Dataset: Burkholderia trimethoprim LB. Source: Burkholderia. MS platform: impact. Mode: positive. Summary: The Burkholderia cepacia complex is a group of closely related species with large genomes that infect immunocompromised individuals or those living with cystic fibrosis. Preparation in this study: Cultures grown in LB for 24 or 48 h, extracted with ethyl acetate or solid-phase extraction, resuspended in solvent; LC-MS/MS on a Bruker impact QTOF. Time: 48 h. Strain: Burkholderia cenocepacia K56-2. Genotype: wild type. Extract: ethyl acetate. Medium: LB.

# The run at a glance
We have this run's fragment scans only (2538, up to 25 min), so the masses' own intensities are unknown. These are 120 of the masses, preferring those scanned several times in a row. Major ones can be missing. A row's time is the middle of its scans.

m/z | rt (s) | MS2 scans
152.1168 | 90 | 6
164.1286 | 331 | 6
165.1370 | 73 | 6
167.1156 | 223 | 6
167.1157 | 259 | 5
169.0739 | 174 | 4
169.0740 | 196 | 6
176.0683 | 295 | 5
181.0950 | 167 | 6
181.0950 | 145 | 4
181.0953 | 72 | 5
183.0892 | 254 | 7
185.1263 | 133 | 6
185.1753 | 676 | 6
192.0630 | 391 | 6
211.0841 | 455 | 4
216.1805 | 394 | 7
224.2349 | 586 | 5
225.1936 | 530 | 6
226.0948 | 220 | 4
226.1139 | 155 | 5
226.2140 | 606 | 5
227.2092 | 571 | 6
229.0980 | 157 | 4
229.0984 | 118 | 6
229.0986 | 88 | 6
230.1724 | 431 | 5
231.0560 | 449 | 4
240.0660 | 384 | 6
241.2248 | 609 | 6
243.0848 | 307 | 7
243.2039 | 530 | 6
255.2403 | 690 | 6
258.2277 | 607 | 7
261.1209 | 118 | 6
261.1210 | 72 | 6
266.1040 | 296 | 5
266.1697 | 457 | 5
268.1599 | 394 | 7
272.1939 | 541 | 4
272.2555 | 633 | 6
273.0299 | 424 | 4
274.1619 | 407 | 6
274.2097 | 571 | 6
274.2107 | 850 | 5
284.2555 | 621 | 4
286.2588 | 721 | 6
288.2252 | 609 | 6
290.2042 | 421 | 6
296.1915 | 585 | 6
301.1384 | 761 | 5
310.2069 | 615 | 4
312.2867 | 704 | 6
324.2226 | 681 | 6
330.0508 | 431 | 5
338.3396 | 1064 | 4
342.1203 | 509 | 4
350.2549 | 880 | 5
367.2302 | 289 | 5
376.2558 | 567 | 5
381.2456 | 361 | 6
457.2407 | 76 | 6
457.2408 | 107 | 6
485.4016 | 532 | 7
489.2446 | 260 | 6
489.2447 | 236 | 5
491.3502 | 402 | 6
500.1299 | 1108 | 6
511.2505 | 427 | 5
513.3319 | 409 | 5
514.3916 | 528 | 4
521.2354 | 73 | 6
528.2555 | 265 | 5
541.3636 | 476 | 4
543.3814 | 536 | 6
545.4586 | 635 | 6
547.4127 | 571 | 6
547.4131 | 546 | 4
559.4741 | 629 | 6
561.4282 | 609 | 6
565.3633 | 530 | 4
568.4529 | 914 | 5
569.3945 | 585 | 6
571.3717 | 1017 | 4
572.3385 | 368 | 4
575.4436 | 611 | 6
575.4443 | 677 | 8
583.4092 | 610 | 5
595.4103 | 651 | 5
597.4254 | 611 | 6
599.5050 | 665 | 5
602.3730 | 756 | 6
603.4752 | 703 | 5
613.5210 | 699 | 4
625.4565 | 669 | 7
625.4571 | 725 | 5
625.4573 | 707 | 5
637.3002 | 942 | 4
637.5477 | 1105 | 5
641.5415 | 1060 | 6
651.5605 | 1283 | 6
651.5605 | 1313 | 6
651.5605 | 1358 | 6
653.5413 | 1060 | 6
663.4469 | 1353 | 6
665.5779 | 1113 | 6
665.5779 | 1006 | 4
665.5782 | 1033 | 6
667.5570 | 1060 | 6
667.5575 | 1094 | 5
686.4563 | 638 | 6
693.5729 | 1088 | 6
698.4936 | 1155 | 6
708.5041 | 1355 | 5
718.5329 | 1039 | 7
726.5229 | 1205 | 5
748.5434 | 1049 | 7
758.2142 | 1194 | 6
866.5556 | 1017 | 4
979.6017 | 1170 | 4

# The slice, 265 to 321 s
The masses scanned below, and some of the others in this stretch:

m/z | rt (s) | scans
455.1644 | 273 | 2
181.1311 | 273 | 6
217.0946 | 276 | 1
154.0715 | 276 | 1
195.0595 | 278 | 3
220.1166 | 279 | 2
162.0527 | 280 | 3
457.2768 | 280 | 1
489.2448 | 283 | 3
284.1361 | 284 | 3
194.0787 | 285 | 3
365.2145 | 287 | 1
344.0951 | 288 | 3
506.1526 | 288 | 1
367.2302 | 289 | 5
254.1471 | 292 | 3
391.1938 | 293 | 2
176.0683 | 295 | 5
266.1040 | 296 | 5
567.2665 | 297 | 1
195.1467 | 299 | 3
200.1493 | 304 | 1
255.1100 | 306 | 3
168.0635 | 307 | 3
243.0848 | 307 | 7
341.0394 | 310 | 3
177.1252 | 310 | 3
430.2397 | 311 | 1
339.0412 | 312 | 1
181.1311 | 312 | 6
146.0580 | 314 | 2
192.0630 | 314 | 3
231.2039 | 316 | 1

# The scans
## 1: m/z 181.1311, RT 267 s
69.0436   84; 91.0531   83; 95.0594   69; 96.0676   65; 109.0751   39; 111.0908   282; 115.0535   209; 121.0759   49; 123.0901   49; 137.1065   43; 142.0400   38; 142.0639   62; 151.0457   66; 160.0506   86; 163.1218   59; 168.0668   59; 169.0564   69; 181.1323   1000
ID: Precursor loses H2O to 163.1218. Low-mass fragments fit 163.1218 C10H15N2+, 137.1065 C8H13N2+, 121.0759 C7H9N2+, 111.0908 C6H11N2+, 109.0751 C6H9N2+, 95.0594 C5H7N2+.

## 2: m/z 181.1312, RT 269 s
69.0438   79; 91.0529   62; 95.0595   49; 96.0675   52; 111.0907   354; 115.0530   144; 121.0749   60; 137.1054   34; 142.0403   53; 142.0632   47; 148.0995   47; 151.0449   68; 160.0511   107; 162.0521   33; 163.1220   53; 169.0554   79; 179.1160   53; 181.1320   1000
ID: Tentative composition C10H17N2O+. The call may need more than this one scan.
Annotated peaks:
  181.1320: precursor
  163.1220: C10H15N2+ loss of H2O
  148.0995: C9H12N2+•
  121.0749: C7H9N2+ loss of C3H8O
  111.0907: C6H11N2+ loss of C4H6O
  95.0595: C5H7N2+ loss of C5H10O
  69.0438: C3H5N2+

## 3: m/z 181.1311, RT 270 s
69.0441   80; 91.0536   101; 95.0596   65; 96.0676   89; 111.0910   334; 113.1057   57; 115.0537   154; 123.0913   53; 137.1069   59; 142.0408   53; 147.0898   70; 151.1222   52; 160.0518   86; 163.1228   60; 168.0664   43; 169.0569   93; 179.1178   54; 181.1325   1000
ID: Precursor loses H2O to 163.1228, CH2O to 151.1222. Ranked ion formulas (unconfirmed): C10H17N2O+, score 0.67. If C10H17N2O+: fragment formulas: 163.1228 C10H15N2+, 151.1222 C9H15N2+, 137.1069 C8H13N2+, 123.0913 C7H11N2+, 111.0910 C6H11N2+, 95.0596 C5H7N2+, 91.0536 C7H7+, 69.0441 C3H5N2+.

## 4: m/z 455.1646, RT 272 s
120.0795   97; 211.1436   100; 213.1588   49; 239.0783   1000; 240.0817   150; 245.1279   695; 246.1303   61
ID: Tentative composition C24H24N4NaO4+.
Annotated peaks:
  245.1279: C14H17N2O2+
  239.0783: C12H12N2NaO2+
  120.0795: C8H10N+

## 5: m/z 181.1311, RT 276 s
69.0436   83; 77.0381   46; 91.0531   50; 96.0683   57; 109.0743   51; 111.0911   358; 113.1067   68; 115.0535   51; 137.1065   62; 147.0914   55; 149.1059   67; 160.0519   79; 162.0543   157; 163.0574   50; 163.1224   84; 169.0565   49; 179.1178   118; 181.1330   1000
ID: Precursor loses H2O to 163.1224, CH4O to 149.1059. Low-mass fragments fit 163.1224 C10H15N2+, 137.1065 C8H13N2+, 113.1067 C6H13N2+, 111.0911 C6H11N2+, 77.0381 C6H5+.

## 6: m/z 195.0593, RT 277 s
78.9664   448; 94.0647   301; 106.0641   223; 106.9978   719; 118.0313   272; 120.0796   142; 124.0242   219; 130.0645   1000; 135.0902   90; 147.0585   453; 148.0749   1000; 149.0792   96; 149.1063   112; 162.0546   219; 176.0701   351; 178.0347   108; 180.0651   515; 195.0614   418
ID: Ion formula C6H15N2OS2+; adduct and structure open. This scan alone may not settle the call. Much of the strong signal is not assigned to this ion.

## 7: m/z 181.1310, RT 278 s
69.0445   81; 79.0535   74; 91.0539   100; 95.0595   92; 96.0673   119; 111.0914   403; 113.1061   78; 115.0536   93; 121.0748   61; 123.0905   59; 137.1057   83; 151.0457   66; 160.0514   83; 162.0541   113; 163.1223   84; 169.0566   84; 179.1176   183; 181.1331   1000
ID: Precursor loses H2O to 163.1223. Low-mass fragments fit 163.1223 C10H15N2+, 123.0905 C7H11N2+, 111.0914 C6H11N2+, 95.0595 C5H7N2+, 79.0535 C6H7+.

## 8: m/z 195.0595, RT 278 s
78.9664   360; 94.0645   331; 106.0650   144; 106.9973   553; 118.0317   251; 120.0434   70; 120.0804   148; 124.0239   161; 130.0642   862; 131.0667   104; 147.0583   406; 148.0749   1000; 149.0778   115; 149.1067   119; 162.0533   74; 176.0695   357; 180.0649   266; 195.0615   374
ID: Ion formula C6H15N2OS2+; adduct and structure open. This scan alone may not settle the call. Much of the strong signal is not assigned to this ion.

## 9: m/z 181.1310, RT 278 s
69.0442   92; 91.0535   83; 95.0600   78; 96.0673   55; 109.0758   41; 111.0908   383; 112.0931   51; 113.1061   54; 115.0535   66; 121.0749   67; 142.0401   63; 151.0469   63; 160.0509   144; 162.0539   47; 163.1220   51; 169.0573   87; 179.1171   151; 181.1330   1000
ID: Ion C10H17N2O+, likely [M+H]+ of C10H16N2O; structure open. This scan alone may not settle the call.
Annotated peaks:
  181.1330: precursor
  163.1220: C10H15N2+ loss of H2O
  121.0749: C7H9N2+ loss of C3H8O
  113.1061: C6H13N2+ loss of C4H4O
  111.0908: C6H11N2+ loss of C4H6O
  109.0758: C6H9N2+ loss of C4H8O
  95.0600: C5H7N2+ loss of C5H10O
  91.0535: C7H7+ loss of C3H10N2O
  69.0442: C3H5N2+

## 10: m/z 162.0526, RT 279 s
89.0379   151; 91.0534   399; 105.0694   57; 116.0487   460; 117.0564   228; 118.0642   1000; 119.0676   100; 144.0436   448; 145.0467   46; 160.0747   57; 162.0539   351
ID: Tentatively Indole-3-carboxylic acid, O=C(O)c1c[nH]c2ccccc12 (C9H7NO2, [M+H]+). Likely class: Indoles and derivatives.
Ranked candidates for C9H7NO2 [M+H]+:
  Indole-3-carboxylic acid, O=C(O)c1c[nH]c2ccccc12, p=58%
  Indole-2-carboxylic acid, O=C(O)c1cc2ccccc2[nH]1, p=3%
  not listed, p=39%
Annotated peaks:
  162.0539: precursor
  144.0436: C9H6NO+ loss of H2O
  118.0642: C8H8N+ loss of CO2
  117.0564: C8H7N+•
  116.0487: C8H6N+ loss of CH2O2
  91.0534: C7H7+ loss of C2HNO2
  89.0379: C7H5+ loss of C2H3NO2

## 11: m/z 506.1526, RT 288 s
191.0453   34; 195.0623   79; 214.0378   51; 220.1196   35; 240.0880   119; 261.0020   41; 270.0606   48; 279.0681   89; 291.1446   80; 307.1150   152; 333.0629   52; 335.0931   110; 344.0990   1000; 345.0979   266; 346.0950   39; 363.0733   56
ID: Ranked ion formulas (unconfirmed): C21H29N3NaO8S+, score 0.25.

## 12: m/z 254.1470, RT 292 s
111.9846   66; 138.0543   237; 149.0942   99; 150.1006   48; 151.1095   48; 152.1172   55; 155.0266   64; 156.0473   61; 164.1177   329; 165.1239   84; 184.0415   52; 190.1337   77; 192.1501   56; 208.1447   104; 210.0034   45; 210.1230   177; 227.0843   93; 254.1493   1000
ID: Ion C12H20N3O3+, likely [M+H]+ of C12H19N3O3; structure open. Likely class: Carboxylic acids and derivatives.
Annotated peaks:
  254.1493: precursor
  210.1230: C10H16N3O2+ loss of C2H4O
  208.1447: C11H18N3O+ loss of CH2O2
  190.1337: C11H16N3+ loss of CH2O2 + H2O
  164.1177: C9H14N3+ loss of C3H6O3
  152.1172: C8H14N3+
  151.1095: C8H13N3+•
  149.0942: C8H11N3+•
  138.0543: C7H8NO2+

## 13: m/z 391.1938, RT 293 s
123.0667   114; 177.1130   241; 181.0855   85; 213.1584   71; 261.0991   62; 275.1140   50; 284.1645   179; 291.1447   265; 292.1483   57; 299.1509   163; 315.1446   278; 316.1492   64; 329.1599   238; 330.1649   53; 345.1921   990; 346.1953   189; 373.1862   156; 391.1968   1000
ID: Ion C19H27N4O5+, likely [M+H]+ of C19H26N4O5; structure open. Likely class: Carboxylic acids and derivatives.
Ranked candidates for C19H26N4O5 [M+H]+:
  COc1cc(Cc2cnc(NC(C(=O)O)C(C)C)nc2N)cc(OC)c1OC (in silico), p=20%
  not listed, p=80%
Annotated peaks:
  391.1968: precursor
  373.1862: C19H25N4O4+ loss of H2O
  345.1921: C18H25N4O3+ loss of CH2O2
  329.1599: C17H21N4O3+ loss of C2H6O2
  315.1446: C16H19N4O3+ loss of C3H8O2
  291.1447: C14H19N4O3+
  284.1645: C18H22NO2+
  275.1140: C13H15N4O3+
  213.1584: C11H21N2O2+
  181.0855: C10H13O3+
  123.0667: C5H7N4+

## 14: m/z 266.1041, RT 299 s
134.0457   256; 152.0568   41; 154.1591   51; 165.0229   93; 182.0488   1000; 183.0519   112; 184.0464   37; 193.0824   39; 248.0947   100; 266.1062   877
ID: Likely CSc1nc(NCC=C(C)CO)c2[nH]cnc2n1 (C11H15N5OS, [M+H]+). Likely class: Imidazopyrimidines.
Ranked candidates for C11H15N5OS [M+H]+:
  CSc1nc(NCC=C(C)CO)c2[nH]cnc2n1, p=73%
  not listed, p=27%
Annotated peaks:
  266.1062: precursor
  248.0947: C11H14N5S+ loss of H2O
  182.0488: C6H8N5S+ loss of C5H8O
  165.0229: C6H5N4S+
  152.0568: C5H6N5O+
  134.0457: C5H4N5+

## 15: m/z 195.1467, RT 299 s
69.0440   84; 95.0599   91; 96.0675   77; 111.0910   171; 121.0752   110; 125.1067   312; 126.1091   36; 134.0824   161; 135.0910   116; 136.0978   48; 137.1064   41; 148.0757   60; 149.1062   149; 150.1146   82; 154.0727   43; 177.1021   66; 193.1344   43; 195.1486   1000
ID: Tentative composition C11H19N2O+. This scan alone may not settle the call.
Annotated peaks:
  195.1486: precursor
  150.1146: C9H14N2+•
  149.1062: C9H13N2+ loss of C2H6O
  137.1064: C8H13N2+ loss of C3H6O
  135.0910: C8H11N2+ loss of C3H8O
  125.1067: C7H13N2+ loss of C4H6O
  121.0752: C7H9N2+ loss of C4H10O
  111.0910: C6H11N2+ loss of C5H8O
  95.0599: C5H7N2+
  69.0440: C3H5N2+

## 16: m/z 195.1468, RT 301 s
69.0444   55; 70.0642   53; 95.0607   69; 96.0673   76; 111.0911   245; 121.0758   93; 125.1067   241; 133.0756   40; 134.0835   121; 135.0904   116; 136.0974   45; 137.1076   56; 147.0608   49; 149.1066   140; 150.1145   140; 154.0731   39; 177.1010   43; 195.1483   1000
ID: Ion formula C11H19N2O+; adduct and structure open. This scan alone may not settle the call.
Annotated peaks:
  195.1483: precursor
  150.1145: C9H14N2+•
  149.1066: C9H13N2+ loss of C2H6O
  137.1076: C8H13N2+ loss of C3H6O
  135.0904: C8H11N2+ loss of C3H8O
  134.0835: C8H10N2+•
  133.0756: C8H9N2+
  125.1067: C7H13N2+ loss of C4H6O
  121.0758: C7H9N2+ loss of C4H10O
  111.0911: C6H11N2+ loss of C5H8O
  95.0607: C5H7N2+
  70.0642: C4H8N+
  69.0444: C3H5N2+

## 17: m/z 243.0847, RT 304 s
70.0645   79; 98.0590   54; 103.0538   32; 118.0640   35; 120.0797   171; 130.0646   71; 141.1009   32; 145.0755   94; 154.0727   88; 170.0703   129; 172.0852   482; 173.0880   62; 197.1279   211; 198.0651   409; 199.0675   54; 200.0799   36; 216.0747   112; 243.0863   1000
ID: [M+H]+ of C12H10N4O2: lumichrome, Cc1cc2nc3[nH]c(=O)[nH]c(=O)c3nc2cc1C.

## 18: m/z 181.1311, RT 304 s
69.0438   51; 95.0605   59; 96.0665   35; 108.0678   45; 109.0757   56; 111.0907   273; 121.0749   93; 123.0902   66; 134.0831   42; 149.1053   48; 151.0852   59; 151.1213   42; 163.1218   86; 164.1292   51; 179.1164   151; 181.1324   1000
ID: Tentative composition C10H17N2O+.
Annotated peaks:
  181.1324: precursor
  163.1218: C10H15N2+ loss of H2O
  151.0852: C8H11N2O+ loss of C2H6
  134.0831: C8H10N2+•
  121.0749: C7H9N2+ loss of C3H8O
  111.0907: C6H11N2+ loss of C4H6O
  109.0757: C6H9N2+ loss of C4H8O
  108.0678: C6H8N2+•
  95.0605: C5H7N2+ loss of C5H10O
  69.0438: C3H5N2+

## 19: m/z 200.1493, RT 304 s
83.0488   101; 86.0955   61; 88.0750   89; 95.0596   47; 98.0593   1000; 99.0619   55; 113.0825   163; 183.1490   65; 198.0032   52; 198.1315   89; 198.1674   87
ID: Not annotated.

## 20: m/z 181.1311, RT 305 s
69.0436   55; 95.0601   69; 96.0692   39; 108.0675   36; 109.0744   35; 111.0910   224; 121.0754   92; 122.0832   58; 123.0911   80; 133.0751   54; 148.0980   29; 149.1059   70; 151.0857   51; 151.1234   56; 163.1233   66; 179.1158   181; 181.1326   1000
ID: Tentative composition C10H17N2O+.
Annotated peaks:
  181.1326: precursor
  163.1233: C10H15N2+ loss of H2O
  151.1234: C9H15N2+ loss of CH2O
  151.0857: C8H11N2O+ loss of C2H6
  133.0751: C8H9N2+
  123.0911: C7H11N2+ loss of C3H6O
  122.0832: C7H10N2+•
  121.0754: C7H9N2+ loss of C3H8O
  111.0910: C6H11N2+ loss of C4H6O
  108.0675: C6H8N2+•
  95.0601: C5H7N2+ loss of C5H10O
  69.0436: C3H5N2+

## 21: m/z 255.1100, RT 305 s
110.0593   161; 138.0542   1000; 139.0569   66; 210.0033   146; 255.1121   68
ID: Ion C15H15N2O2+, likely [M+H]+ of C15H14N2O2; structure open. Likely class: Indoles and derivatives. This scan alone may not settle the call.
Ranked candidates for C15H14N2O2 [M+H]+:
  O=C1NCCC=C1CC(=O)c1c[nH]c2ccccc12, p=7%
  Cn1cc(O)c(=O)cc1Cn1cc2ccccc2c1 (in silico), p=3%
  not listed, p=90%
Annotated peaks:
  255.1121: precursor
  138.0542: C7H8NO2+
  110.0593: C6H8NO+

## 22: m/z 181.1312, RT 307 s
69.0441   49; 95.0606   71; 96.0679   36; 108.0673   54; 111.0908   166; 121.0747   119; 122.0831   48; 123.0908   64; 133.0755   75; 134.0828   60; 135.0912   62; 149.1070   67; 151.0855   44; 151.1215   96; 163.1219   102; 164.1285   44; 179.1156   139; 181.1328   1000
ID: Tentative composition C10H17N2O+.
Annotated peaks:
  181.1328: precursor
  163.1219: C10H15N2+ loss of H2O
  151.0855: C8H11N2O+ loss of C2H6
  149.1070: C9H13N2+ loss of CH4O
  135.0912: C8H11N2+ loss of C2H6O
  134.0828: C8H10N2+•
  133.0755: C8H9N2+
  123.0908: C7H11N2+ loss of C3H6O
  122.0831: C7H10N2+•
  121.0747: C7H9N2+ loss of C3H8O
  111.0908: C6H11N2+ loss of C4H6O
  108.0673: C6H8N2+•
  95.0606: C5H7N2+ loss of C5H10O
  69.0441: C3H5N2+

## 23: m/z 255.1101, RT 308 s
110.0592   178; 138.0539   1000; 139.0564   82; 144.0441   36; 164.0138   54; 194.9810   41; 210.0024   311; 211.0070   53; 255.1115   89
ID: Ion C15H15N2O2+, likely [M+H]+ of C15H14N2O2; structure open. Likely class: Indoles and derivatives. This scan alone may not settle the call.
Ranked candidates for C15H14N2O2 [M+H]+:
  O=C1NCCC=C1CC(=O)c1c[nH]c2ccccc12, p=7%
  Cn1cc(O)c(=O)cc1Cn1cc2ccccc2c1 (in silico), p=3%
  not listed, p=90%
Annotated peaks:
  255.1115: precursor
  138.0539: C7H8NO2+
  110.0592: C6H8NO+

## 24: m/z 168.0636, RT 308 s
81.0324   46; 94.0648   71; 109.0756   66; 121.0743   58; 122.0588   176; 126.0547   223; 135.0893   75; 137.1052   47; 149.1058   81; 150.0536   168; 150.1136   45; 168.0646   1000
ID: Ion C8H10NO3+, likely [M+H]+ of C8H9NO3; structure open. This scan alone may not settle the call.
Ranked candidates for C8H9NO3 [M+H]+:
  2-acetyl-3-hydroxy-1-methylpyridin-4-one, CC(=O)c1c(O)c(=O)ccn1C, p=16%
  not listed, p=84%
Annotated peaks:
  168.0646: precursor
  150.0536: C8H8NO2+ loss of H2O
  126.0547: C6H8NO2+ loss of C2H2O
  122.0588: C7H8NO+ loss of CH2O2
  94.0648: C6H8N+ loss of C2H2O3
  81.0324: C5H5O+ loss of C3H5NO2

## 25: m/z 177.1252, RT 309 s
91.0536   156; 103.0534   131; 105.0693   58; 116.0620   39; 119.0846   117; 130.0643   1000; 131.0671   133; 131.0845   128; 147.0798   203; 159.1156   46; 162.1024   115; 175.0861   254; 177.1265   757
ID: Ion C12H17O+, likely [M+H]+ of C12H16O; structure open.

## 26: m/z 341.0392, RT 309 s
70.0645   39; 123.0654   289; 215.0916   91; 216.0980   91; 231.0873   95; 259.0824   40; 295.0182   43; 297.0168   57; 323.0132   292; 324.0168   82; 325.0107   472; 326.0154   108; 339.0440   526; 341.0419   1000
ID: Tentatively Brodimoprim, COc1cc(Cc2cnc(N)nc2N)cc(OC)c1Br (C13H15BrN4O2, [M+H]+). What was isolated is the M+2 isotope of that ion.

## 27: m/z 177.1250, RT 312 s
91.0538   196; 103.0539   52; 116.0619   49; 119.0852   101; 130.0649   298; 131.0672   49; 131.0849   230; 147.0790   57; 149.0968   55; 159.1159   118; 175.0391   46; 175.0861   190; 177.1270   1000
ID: Ion C12H17O+, likely [M+H]+ of C12H16O; structure open.
Annotated peaks:
  177.1270: precursor
  159.1159: C12H15+ loss of H2O
  131.0849: C10H11+ loss of C2H6O
  119.0852: C9H11+ loss of C3H6O
  116.0619: C9H8+•
  103.0539: C8H7+ loss of C4H10O
  91.0538: C7H7+ loss of C5H10O

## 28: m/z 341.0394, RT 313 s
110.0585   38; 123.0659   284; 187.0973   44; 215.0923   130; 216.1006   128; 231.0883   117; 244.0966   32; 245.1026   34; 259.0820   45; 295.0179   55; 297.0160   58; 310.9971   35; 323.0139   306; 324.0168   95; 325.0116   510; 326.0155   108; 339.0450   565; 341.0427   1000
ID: Tentatively Brodimoprim, COc1cc(Cc2cnc(N)nc2N)cc(OC)c1Br (C13H15BrN4O2, [M+H]+). What was isolated is the M+2 isotope of that ion.

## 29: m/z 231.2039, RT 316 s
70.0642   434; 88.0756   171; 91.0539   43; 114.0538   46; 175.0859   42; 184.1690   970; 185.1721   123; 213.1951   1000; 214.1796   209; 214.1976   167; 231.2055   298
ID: Ion C12H27N2O2+, likely [M+H]+ of C12H26N2O2; structure open.
Annotated peaks:
  231.2055: precursor
  214.1796: C12H24NO2+ loss of NH3
  213.1951: C12H25N2O+ loss of H2O
  184.1690: C11H22NO+ loss of CH5NO
  114.0538: C5H8NO2+
  91.0539: C7H7+
  88.0756: C4H10NO+
  70.0642: C4H8N+

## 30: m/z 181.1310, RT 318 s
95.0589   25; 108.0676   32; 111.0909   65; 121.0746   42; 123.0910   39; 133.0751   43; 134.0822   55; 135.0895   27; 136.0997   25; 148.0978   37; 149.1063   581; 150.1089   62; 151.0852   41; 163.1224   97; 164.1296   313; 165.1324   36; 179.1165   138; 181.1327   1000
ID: Ion C10H17N2O+, likely [M+H]+ of C10H16N2O; structure open.
Ranked candidates for C10H16N2O [M+H]+:
  1-oxido-2,5-di(propan-2-yl)pyrazin-1-ium, CC(C)c1c[n+]([O-])c(C(C)C)cn1, p=36%
  not listed, p=64%
Annotated peaks:
  181.1327: precursor
  164.1296: C10H16N2+•
  163.1224: C10H15N2+ loss of H2O
  151.0852: C8H11N2O+ loss of C2H6
  149.1063: C9H13N2+ loss of CH4O
  133.0751: C8H9N2+
  123.0910: C7H11N2+ loss of C3H6O
  111.0909: C6H11N2+ loss of C4H6O

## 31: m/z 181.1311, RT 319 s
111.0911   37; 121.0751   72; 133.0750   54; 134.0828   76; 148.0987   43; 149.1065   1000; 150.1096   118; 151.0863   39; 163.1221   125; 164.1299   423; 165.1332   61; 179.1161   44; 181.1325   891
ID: Ion C10H17N2O+, likely [M+H]+ of C10H16N2O; structure open.
Ranked candidates for C10H16N2O [M+H]+:
  1-oxido-2,5-di(propan-2-yl)pyrazin-1-ium, CC(C)c1c[n+]([O-])c(C(C)C)cn1, p=36%
  not listed, p=64%
Annotated peaks:
  181.1325: precursor
  164.1299: C10H16N2+•
  163.1221: C10H15N2+ loss of H2O
  149.1065: C9H13N2+ loss of CH4O
  133.0750: C8H9N2+
  121.0751: C7H9N2+ loss of C3H8O

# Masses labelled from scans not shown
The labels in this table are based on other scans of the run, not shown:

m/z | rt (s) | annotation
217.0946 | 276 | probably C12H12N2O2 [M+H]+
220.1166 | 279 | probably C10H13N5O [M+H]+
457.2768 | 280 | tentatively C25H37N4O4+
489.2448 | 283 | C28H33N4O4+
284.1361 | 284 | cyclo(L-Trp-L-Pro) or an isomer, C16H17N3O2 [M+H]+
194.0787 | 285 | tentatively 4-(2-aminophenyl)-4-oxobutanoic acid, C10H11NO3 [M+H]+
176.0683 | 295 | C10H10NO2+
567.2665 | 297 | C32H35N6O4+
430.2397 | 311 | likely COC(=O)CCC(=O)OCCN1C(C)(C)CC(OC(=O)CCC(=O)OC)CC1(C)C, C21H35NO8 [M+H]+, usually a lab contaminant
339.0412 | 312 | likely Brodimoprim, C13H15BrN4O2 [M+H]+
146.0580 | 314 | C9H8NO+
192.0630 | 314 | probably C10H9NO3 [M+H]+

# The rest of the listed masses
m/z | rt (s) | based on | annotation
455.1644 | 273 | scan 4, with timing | probably [2M+Na]+ of the molecule that gives 217.0946 (C12H12N2O2)
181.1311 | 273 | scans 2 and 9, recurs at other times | probably C10H16N2O [M+H]+ (perhaps background, or a peak's tail)
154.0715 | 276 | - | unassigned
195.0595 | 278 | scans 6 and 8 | probably C6H15N2OS2+ (the spectrum may be mixed)
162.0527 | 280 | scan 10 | tentatively Indole-3-carboxylic acid, C9H7NO2 [M+H]+
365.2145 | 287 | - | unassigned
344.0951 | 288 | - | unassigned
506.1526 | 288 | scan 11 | unassigned
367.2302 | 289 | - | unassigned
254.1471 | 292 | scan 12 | probably C12H19N3O3 [M+H]+
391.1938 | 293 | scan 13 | probably C19H26N4O5 [M+H]+
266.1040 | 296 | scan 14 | likely CSc1nc(NCC=C(C)CO)c2[nH]cnc2n1, C11H15N5OS [M+H]+
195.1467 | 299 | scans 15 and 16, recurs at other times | tentatively C11H19N2O+ (perhaps background, or a peak's tail)
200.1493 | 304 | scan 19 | unassigned
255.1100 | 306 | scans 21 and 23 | probably C15H14N2O2 [M+H]+
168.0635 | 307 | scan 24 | probably C8H9NO3 [M+H]+
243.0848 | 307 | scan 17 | likely lumichrome, C12H10N4O2 [M+H]+
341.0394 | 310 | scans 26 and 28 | perhaps an isotope peak of C13H16BrN4O2+
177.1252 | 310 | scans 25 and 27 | probably C12H16O [M+H]+
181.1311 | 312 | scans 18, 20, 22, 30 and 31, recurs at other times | probably C10H16N2O [M+H]+ (perhaps background, or a peak's tail)
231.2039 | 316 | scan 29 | probably C12H26N2O2 [M+H]+

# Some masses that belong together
- At 276 s, 2 masses probably come from one molecule, C12H12N2O2: 217.0946 [M+H]+ and 455.1644 [2M+Na]+.